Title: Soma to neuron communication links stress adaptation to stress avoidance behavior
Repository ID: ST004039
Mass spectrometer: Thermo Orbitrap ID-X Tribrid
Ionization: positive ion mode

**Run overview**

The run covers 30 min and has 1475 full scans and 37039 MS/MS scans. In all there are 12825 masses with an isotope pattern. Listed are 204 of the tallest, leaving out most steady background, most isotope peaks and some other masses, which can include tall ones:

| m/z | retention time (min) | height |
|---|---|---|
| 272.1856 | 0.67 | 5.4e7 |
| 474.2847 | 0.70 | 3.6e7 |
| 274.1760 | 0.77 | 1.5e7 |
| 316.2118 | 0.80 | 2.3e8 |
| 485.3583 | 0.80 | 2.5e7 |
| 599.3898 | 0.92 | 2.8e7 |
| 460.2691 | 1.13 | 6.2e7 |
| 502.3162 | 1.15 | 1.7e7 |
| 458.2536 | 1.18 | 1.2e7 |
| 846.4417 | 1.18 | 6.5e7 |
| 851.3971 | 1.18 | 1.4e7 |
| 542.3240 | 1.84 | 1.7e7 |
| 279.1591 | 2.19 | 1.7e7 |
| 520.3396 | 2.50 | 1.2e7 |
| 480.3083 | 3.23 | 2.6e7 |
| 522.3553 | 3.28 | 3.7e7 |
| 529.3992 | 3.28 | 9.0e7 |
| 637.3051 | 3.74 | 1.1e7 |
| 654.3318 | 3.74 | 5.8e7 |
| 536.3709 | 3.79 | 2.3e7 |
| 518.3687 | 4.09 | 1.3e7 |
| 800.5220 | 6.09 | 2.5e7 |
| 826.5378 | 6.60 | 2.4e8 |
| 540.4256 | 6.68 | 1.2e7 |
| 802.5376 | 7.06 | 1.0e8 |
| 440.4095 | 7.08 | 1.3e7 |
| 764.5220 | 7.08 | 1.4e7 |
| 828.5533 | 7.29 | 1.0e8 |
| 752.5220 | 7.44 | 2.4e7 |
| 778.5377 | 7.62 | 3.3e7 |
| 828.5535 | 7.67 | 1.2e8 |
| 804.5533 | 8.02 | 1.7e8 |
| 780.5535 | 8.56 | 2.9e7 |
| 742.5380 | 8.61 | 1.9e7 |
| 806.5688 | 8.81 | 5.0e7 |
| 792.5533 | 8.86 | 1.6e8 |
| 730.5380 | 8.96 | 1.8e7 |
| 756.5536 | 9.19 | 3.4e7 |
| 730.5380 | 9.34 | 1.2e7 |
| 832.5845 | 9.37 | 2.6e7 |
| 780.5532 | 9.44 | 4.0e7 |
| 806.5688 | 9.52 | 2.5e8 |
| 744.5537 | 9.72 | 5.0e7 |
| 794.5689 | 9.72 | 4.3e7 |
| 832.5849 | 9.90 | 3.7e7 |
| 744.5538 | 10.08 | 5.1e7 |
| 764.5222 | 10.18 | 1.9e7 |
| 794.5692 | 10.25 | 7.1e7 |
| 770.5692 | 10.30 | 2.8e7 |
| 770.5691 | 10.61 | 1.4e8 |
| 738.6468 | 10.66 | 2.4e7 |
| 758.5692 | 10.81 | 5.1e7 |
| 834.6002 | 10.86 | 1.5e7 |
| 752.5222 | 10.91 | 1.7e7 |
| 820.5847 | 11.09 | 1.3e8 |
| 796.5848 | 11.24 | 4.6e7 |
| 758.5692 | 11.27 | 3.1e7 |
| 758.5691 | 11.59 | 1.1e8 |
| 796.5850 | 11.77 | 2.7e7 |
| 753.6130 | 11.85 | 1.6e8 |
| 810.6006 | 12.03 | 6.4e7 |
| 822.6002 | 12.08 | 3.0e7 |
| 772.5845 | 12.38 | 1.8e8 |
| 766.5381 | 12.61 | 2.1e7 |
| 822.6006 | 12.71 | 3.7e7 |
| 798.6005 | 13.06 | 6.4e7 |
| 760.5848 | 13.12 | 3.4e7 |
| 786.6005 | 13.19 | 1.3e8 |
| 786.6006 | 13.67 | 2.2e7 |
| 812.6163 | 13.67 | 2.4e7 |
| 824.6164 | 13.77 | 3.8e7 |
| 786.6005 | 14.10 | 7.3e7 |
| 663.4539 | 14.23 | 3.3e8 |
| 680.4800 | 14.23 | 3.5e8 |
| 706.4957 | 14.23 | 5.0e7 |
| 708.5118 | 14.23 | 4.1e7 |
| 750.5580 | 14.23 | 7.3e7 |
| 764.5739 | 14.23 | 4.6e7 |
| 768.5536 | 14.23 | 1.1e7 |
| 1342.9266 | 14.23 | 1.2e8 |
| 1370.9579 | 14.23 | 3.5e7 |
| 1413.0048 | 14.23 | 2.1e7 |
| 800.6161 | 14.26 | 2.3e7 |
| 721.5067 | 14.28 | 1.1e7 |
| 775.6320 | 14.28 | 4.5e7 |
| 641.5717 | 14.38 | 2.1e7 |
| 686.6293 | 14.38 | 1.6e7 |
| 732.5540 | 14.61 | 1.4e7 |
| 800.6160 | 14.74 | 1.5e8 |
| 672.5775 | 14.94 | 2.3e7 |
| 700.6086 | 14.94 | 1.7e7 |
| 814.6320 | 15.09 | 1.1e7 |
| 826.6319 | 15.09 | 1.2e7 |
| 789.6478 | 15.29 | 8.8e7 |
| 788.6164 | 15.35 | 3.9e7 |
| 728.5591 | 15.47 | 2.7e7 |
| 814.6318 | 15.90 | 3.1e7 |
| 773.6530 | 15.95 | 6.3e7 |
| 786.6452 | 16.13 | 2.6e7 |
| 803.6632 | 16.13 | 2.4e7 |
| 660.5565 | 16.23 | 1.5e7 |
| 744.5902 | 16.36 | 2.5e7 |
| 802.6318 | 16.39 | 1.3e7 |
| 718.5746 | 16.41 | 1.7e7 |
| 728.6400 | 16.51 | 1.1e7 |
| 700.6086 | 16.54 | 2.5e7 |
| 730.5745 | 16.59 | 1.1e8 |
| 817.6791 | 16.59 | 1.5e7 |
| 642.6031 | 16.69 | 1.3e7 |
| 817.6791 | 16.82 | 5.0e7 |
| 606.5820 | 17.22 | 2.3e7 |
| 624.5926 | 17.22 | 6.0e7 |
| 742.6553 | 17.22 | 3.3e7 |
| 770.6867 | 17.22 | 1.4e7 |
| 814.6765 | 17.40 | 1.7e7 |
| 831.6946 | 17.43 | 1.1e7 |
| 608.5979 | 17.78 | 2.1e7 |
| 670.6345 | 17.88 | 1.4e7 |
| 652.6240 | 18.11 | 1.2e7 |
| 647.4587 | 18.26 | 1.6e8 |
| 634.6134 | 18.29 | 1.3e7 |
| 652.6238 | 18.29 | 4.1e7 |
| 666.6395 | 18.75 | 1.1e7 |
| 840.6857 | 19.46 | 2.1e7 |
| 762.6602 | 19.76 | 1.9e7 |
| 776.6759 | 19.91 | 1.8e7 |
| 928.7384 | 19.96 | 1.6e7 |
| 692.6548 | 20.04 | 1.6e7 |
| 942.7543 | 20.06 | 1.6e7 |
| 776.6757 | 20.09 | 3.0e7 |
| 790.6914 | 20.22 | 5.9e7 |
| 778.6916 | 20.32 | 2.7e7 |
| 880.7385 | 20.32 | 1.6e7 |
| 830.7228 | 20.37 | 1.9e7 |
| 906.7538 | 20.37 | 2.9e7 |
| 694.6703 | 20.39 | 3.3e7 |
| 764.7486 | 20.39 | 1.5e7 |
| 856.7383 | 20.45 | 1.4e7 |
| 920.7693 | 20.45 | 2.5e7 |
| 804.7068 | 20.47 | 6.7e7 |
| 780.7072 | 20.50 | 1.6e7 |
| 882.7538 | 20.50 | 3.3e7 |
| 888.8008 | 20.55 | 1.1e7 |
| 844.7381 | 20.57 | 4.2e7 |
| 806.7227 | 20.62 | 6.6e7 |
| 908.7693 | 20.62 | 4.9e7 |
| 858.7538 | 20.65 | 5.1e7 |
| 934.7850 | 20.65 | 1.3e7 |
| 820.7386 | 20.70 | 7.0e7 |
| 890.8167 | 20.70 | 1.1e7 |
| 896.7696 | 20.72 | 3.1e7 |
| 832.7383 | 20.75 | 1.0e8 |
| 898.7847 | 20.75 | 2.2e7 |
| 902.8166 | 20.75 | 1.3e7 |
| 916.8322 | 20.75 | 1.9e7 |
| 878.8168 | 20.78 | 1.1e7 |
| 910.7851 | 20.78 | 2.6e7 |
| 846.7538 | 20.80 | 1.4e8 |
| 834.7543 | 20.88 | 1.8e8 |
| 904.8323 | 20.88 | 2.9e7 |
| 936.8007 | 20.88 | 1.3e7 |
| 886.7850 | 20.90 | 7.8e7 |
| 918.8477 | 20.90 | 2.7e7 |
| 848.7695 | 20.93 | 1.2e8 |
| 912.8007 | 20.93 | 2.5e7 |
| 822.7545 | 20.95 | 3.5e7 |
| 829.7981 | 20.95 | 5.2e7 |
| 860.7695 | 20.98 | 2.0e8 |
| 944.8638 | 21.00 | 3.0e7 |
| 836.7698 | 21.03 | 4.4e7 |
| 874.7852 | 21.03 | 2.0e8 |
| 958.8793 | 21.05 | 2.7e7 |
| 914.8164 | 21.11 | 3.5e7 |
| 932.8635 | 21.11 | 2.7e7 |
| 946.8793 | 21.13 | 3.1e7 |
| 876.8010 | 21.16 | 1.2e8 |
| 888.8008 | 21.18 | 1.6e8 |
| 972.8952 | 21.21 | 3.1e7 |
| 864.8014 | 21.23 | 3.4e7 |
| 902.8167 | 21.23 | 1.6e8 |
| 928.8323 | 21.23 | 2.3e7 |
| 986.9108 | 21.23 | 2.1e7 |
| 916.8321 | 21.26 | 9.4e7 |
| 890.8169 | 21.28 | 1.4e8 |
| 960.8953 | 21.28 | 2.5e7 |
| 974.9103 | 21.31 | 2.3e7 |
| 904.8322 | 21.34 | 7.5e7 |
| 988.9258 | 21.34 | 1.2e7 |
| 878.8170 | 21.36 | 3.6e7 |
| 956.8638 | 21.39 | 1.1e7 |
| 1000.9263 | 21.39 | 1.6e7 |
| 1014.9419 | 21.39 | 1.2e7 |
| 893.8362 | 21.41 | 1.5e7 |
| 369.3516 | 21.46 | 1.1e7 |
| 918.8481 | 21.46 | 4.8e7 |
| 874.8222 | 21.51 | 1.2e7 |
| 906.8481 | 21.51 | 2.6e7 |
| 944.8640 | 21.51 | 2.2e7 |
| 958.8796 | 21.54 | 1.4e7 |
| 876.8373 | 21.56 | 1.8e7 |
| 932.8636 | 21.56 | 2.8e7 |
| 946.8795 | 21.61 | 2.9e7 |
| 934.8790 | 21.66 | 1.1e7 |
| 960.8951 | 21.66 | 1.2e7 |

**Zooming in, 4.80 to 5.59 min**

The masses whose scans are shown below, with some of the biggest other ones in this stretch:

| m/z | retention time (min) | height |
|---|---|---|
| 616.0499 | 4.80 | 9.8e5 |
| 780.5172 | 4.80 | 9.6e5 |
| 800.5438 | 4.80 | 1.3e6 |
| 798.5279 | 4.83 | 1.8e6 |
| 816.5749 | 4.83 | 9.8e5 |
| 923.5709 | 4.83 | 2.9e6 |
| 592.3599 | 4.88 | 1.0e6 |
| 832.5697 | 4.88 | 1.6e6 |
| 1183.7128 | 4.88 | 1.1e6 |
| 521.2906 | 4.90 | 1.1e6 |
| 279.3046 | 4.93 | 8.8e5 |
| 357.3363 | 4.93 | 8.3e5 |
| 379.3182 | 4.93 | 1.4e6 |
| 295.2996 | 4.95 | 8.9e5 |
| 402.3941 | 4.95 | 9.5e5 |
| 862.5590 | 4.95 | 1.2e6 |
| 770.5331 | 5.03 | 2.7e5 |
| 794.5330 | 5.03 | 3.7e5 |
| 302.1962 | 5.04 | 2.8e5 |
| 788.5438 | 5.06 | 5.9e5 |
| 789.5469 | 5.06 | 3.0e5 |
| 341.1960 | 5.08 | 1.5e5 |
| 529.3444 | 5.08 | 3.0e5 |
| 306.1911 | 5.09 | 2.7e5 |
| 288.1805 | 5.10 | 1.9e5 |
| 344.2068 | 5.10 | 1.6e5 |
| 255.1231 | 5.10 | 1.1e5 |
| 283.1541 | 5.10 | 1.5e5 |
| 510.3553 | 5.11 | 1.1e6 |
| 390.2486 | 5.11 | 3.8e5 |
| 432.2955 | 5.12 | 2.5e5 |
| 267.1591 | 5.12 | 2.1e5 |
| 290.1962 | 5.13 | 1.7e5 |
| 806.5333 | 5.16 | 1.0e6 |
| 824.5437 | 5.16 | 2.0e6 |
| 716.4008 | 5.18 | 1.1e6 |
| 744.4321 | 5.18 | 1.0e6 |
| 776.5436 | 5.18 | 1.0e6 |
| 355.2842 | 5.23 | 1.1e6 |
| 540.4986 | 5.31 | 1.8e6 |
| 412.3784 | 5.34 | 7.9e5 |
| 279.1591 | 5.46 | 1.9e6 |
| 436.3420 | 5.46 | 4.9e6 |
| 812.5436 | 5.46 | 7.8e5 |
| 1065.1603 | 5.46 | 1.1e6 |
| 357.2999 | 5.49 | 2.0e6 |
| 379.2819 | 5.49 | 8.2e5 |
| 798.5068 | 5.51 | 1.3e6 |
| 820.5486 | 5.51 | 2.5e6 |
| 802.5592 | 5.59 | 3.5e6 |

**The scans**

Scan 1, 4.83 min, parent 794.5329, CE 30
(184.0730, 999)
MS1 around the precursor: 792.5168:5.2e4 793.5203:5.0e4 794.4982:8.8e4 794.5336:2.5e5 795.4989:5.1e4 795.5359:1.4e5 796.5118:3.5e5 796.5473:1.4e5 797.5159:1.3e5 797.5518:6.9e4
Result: Likely the lipid PC 36:6;O (C44H76NO9P, [M+H]+). (p = 0.87).
Peak formulas, by exact mass: 184.0730 C5H15NO4P+

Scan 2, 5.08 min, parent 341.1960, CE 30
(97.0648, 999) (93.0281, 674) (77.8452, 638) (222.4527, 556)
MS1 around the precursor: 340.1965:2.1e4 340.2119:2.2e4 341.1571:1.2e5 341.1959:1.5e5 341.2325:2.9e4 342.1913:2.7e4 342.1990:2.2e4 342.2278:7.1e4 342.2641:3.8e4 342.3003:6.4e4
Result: Ion formula probably C18H29O6+. This ion alone may not settle the call.

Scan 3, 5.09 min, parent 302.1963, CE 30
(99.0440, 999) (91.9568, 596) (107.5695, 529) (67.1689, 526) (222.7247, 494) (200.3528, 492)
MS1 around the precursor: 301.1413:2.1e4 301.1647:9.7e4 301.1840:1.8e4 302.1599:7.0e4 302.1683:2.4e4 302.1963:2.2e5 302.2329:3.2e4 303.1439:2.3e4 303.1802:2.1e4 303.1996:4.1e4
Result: The ion is C15H28NO5+. A better scan would help confirm this. Some main peaks are unassigned, so the spectrum may be mixed.

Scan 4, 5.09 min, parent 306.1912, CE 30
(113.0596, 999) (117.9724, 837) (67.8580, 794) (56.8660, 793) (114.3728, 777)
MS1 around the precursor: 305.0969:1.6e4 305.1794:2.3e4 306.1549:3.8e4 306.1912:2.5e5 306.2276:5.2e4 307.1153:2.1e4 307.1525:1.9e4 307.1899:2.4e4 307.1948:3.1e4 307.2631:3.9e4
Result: The ion is C14H28NO6+. A better scan would help confirm this. Some main peaks are unassigned, so the spectrum may be mixed.

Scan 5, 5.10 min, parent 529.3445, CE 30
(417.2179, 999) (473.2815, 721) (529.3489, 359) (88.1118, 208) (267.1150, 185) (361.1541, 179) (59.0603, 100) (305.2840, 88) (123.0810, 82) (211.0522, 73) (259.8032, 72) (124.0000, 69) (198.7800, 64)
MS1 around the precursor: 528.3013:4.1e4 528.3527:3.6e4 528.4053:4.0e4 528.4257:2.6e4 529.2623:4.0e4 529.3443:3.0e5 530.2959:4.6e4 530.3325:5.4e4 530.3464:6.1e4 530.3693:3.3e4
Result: Ion formula probably C32H50O4P+. (p = 0.52).
Peak formulas, by exact mass: 123.0810 C8H11O+; 211.0522 C10H12O3P+; 267.1150 C14H20O3P+; 305.2840 C21H37O+; 417.2179 C24H34O4P+ loss of C8H16; 473.2815 C28H42O4P+ loss of C4H8; 529.3489 C32H50O4P+ (precursor)

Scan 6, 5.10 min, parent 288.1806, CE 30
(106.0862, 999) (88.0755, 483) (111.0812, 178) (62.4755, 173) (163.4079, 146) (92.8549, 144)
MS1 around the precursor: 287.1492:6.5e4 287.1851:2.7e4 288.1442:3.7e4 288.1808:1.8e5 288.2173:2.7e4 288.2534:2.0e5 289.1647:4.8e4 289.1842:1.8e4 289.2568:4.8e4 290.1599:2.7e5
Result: Likely formula C14H25NO5 ([M+H]+, ion C14H26NO5+). (p = 0.75) The spectrum may be mixed.
Peak formulas, by exact mass: 88.0755 C4H10NO+; 106.0862 C4H12NO2+ loss of C10H14O3; 111.0812 C7H11O+ loss of C7H15NO4
Ranked candidates for C14H25NO5 [M+H]+: O=C(O)CC1(CC(=O)N(CCO)CCO)CCCCC1 0.16; none of these 0.84

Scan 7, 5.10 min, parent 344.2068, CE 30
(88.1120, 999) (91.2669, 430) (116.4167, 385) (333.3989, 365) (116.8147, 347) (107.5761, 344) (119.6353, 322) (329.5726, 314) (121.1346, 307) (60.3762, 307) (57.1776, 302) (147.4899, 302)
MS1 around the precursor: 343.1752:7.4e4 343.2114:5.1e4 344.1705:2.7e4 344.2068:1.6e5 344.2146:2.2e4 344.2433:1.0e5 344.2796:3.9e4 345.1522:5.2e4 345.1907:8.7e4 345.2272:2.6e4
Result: Ion formula probably C17H30NO6+. This ion alone may not settle the call. Some main peaks are unassigned, so the spectrum may be mixed. The spectrum may be mixed.

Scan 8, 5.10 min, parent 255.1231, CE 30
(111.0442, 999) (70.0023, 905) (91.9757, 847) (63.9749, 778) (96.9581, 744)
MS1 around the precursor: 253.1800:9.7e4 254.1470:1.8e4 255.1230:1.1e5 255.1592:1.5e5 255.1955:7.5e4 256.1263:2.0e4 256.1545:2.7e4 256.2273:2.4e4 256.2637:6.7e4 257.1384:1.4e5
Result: Ion formula probably C13H19O5+. A better scan would help confirm this. Some main peaks are unassigned, so the spectrum may be mixed. The spectrum may be mixed.

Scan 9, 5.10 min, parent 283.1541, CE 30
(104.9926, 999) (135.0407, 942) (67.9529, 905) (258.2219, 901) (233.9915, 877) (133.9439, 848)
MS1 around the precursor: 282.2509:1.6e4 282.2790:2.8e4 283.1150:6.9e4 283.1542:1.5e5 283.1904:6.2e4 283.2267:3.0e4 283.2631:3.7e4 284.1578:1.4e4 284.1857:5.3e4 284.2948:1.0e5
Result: Ion formula probably C15H23O5+. A better scan would help confirm this. Some main peaks are unassigned, so the spectrum may be mixed. The spectrum may be mixed.

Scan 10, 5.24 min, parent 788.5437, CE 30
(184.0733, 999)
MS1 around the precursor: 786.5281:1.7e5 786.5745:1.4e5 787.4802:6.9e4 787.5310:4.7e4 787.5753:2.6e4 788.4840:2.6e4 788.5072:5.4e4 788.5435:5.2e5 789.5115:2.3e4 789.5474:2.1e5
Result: Likely the lipid PS 36:2 (C42H78NO10P, [M+H]+). (p = 0.85).
Peak formulas, by exact mass: 184.0733 C5H15NO4P+

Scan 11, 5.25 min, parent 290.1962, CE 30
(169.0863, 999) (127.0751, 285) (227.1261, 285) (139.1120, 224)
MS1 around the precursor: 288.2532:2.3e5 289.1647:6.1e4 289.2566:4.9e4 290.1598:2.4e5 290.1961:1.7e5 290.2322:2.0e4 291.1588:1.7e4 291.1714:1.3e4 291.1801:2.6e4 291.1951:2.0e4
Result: Ion formula probably C14H28NO5+. A better scan would help confirm this. Some main peaks are unassigned, so the spectrum may be mixed. The spectrum may be mixed.

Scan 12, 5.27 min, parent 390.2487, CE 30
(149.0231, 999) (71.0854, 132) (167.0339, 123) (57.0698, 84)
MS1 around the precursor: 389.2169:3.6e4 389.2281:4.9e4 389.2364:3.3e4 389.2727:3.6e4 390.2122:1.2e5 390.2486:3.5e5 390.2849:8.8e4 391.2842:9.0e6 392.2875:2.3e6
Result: By mass alone: 71.0854 C5H11+, 57.0698 C4H9+. No confident formula. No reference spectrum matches.

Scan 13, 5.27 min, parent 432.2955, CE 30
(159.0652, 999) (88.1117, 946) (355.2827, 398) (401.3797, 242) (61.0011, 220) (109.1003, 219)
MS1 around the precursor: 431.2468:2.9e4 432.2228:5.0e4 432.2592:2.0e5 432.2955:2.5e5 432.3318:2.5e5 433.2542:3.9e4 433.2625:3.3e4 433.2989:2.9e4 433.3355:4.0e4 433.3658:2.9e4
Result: Candidate ion formulas, none certain: C22H42NO7+ 0.71. If C22H42NO7+: assigned product ions: 355.2827 C21H39O4+, 159.0652 C7H11O4+, 109.1003 C8H13+. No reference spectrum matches. The spectrum may be mixed.

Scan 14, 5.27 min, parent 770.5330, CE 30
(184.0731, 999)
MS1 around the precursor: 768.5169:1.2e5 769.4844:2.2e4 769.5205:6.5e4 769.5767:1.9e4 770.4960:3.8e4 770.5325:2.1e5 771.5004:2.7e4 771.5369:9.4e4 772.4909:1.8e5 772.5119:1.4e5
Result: A weak lead: PC 34:4;O, C42H76NO9P, [M+H]+. (p = 0.67).
Peak formulas, by exact mass: 184.0731 C5H15NO4P+

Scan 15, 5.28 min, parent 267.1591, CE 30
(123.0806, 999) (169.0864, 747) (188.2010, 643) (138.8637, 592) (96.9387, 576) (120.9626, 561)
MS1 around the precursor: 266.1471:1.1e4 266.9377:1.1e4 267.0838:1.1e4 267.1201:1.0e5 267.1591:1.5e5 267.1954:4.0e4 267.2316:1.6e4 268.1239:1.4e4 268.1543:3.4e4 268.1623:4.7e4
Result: Ion formula probably C15H23O4+. The spectrum may be mixed.

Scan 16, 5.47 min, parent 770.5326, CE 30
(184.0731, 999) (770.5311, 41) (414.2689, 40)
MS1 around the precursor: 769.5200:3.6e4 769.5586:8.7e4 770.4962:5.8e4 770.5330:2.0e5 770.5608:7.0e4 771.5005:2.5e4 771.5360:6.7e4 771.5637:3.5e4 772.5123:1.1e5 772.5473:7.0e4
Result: Likely formula C42H76NO9P ([M+H]+, ion C42H77NO9P+). (p = 0.72). Likely class: Glycerophospholipids.
Peak formulas, by exact mass: 184.0731 C5H15NO4P+; 770.5311 C42H77NO9P+ (precursor)

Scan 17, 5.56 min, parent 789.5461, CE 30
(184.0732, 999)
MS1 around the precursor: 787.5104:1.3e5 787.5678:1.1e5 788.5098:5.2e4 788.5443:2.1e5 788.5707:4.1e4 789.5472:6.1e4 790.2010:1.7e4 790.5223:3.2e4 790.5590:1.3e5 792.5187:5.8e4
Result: Likely the lipid PS 36:2 (C42H78NO10P, [M+H]+). The selected precursor is its M+1 isotope peak. (p = 0.80)

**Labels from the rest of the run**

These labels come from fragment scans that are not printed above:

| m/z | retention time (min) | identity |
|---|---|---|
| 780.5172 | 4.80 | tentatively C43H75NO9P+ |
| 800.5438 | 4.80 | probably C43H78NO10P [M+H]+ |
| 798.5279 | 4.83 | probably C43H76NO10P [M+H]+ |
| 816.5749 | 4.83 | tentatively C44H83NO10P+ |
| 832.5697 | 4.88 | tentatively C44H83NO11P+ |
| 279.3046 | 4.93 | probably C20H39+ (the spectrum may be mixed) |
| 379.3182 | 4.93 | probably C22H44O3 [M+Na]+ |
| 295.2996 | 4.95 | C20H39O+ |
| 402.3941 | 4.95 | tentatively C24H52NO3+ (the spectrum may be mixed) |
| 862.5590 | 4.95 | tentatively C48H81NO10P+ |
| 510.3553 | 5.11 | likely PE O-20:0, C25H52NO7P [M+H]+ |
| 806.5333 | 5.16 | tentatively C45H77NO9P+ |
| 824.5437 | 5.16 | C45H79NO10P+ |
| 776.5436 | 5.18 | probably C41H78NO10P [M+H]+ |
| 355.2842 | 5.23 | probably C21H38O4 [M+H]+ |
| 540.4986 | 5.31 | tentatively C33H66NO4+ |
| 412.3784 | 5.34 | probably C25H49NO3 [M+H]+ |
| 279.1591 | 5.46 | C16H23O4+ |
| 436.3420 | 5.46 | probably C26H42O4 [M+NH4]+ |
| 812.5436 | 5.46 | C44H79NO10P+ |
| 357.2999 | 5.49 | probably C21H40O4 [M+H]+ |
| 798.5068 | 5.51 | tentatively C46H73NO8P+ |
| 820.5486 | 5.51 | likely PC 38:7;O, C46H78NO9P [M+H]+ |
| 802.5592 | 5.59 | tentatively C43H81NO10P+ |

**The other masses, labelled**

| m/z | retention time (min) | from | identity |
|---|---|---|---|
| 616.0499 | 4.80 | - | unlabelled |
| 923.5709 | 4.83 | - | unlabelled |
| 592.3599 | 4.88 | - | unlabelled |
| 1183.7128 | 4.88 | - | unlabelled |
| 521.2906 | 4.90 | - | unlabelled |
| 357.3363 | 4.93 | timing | probably [M+H]+ of the molecule that gives 379.3182 (C22H44O3) |
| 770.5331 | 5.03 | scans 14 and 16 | tentatively PC 34:4;O, C42H76NO9P [M+H]+ |
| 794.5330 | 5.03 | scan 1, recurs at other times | likely PC 36:6;O, C44H76NO9P [M+H]+ (perhaps background, or a peak's tail) |
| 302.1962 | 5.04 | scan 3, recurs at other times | probably C15H28NO5+ (the spectrum may be mixed) (perhaps background, or a peak's tail) |
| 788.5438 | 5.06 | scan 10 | likely PS 36:2, C42H78NO10P [M+H]+ |
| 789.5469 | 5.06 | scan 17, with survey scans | probably an isotope peak of 788.5438 |
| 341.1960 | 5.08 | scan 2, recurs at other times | tentatively C18H29O6+ (perhaps background, or a peak's tail) |
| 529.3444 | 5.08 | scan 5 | tentatively C32H50O4P+ |
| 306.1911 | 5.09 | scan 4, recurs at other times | probably C14H28NO6+ (the spectrum may be mixed) (perhaps background, or a peak's tail) |
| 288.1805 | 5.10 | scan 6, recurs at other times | probably C14H25NO5 [M+H]+ (the spectrum may be mixed) (perhaps background, or a peak's tail) |
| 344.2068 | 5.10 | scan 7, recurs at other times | tentatively C17H30NO6+ (the spectrum may be mixed) (perhaps background, or a peak's tail) |
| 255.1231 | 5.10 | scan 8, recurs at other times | tentatively C13H19O5+ (the spectrum may be mixed) (perhaps background, or a peak's tail) |
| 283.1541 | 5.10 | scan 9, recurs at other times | tentatively C15H23O5+ (the spectrum may be mixed) (perhaps background, or a peak's tail) |
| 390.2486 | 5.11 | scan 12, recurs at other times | unlabelled (perhaps background, or a peak's tail) |
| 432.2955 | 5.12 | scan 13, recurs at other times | unlabelled (perhaps background, or a peak's tail) |
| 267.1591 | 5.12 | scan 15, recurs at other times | tentatively C15H23O4+ (the spectrum may be mixed) (perhaps background, or a peak's tail) |
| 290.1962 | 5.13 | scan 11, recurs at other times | tentatively C14H28NO5+ (the spectrum may be mixed) (perhaps background, or a peak's tail) |
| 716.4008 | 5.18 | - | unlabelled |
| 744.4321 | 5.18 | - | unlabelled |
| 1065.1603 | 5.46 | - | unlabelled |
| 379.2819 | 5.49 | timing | probably [M+Na]+ of the molecule that gives 357.2999 (C21H40O4) |

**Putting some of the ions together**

- At 4.93 min, 2 masses probably come from one molecule, C22H44O3: 379.3182 [M+Na]+ and 357.3363 [M+H]+.
- At 5.49 min, 2 masses probably come from one molecule, C21H40O4: 357.2999 [M+H]+ and 379.2819 [M+Na]+.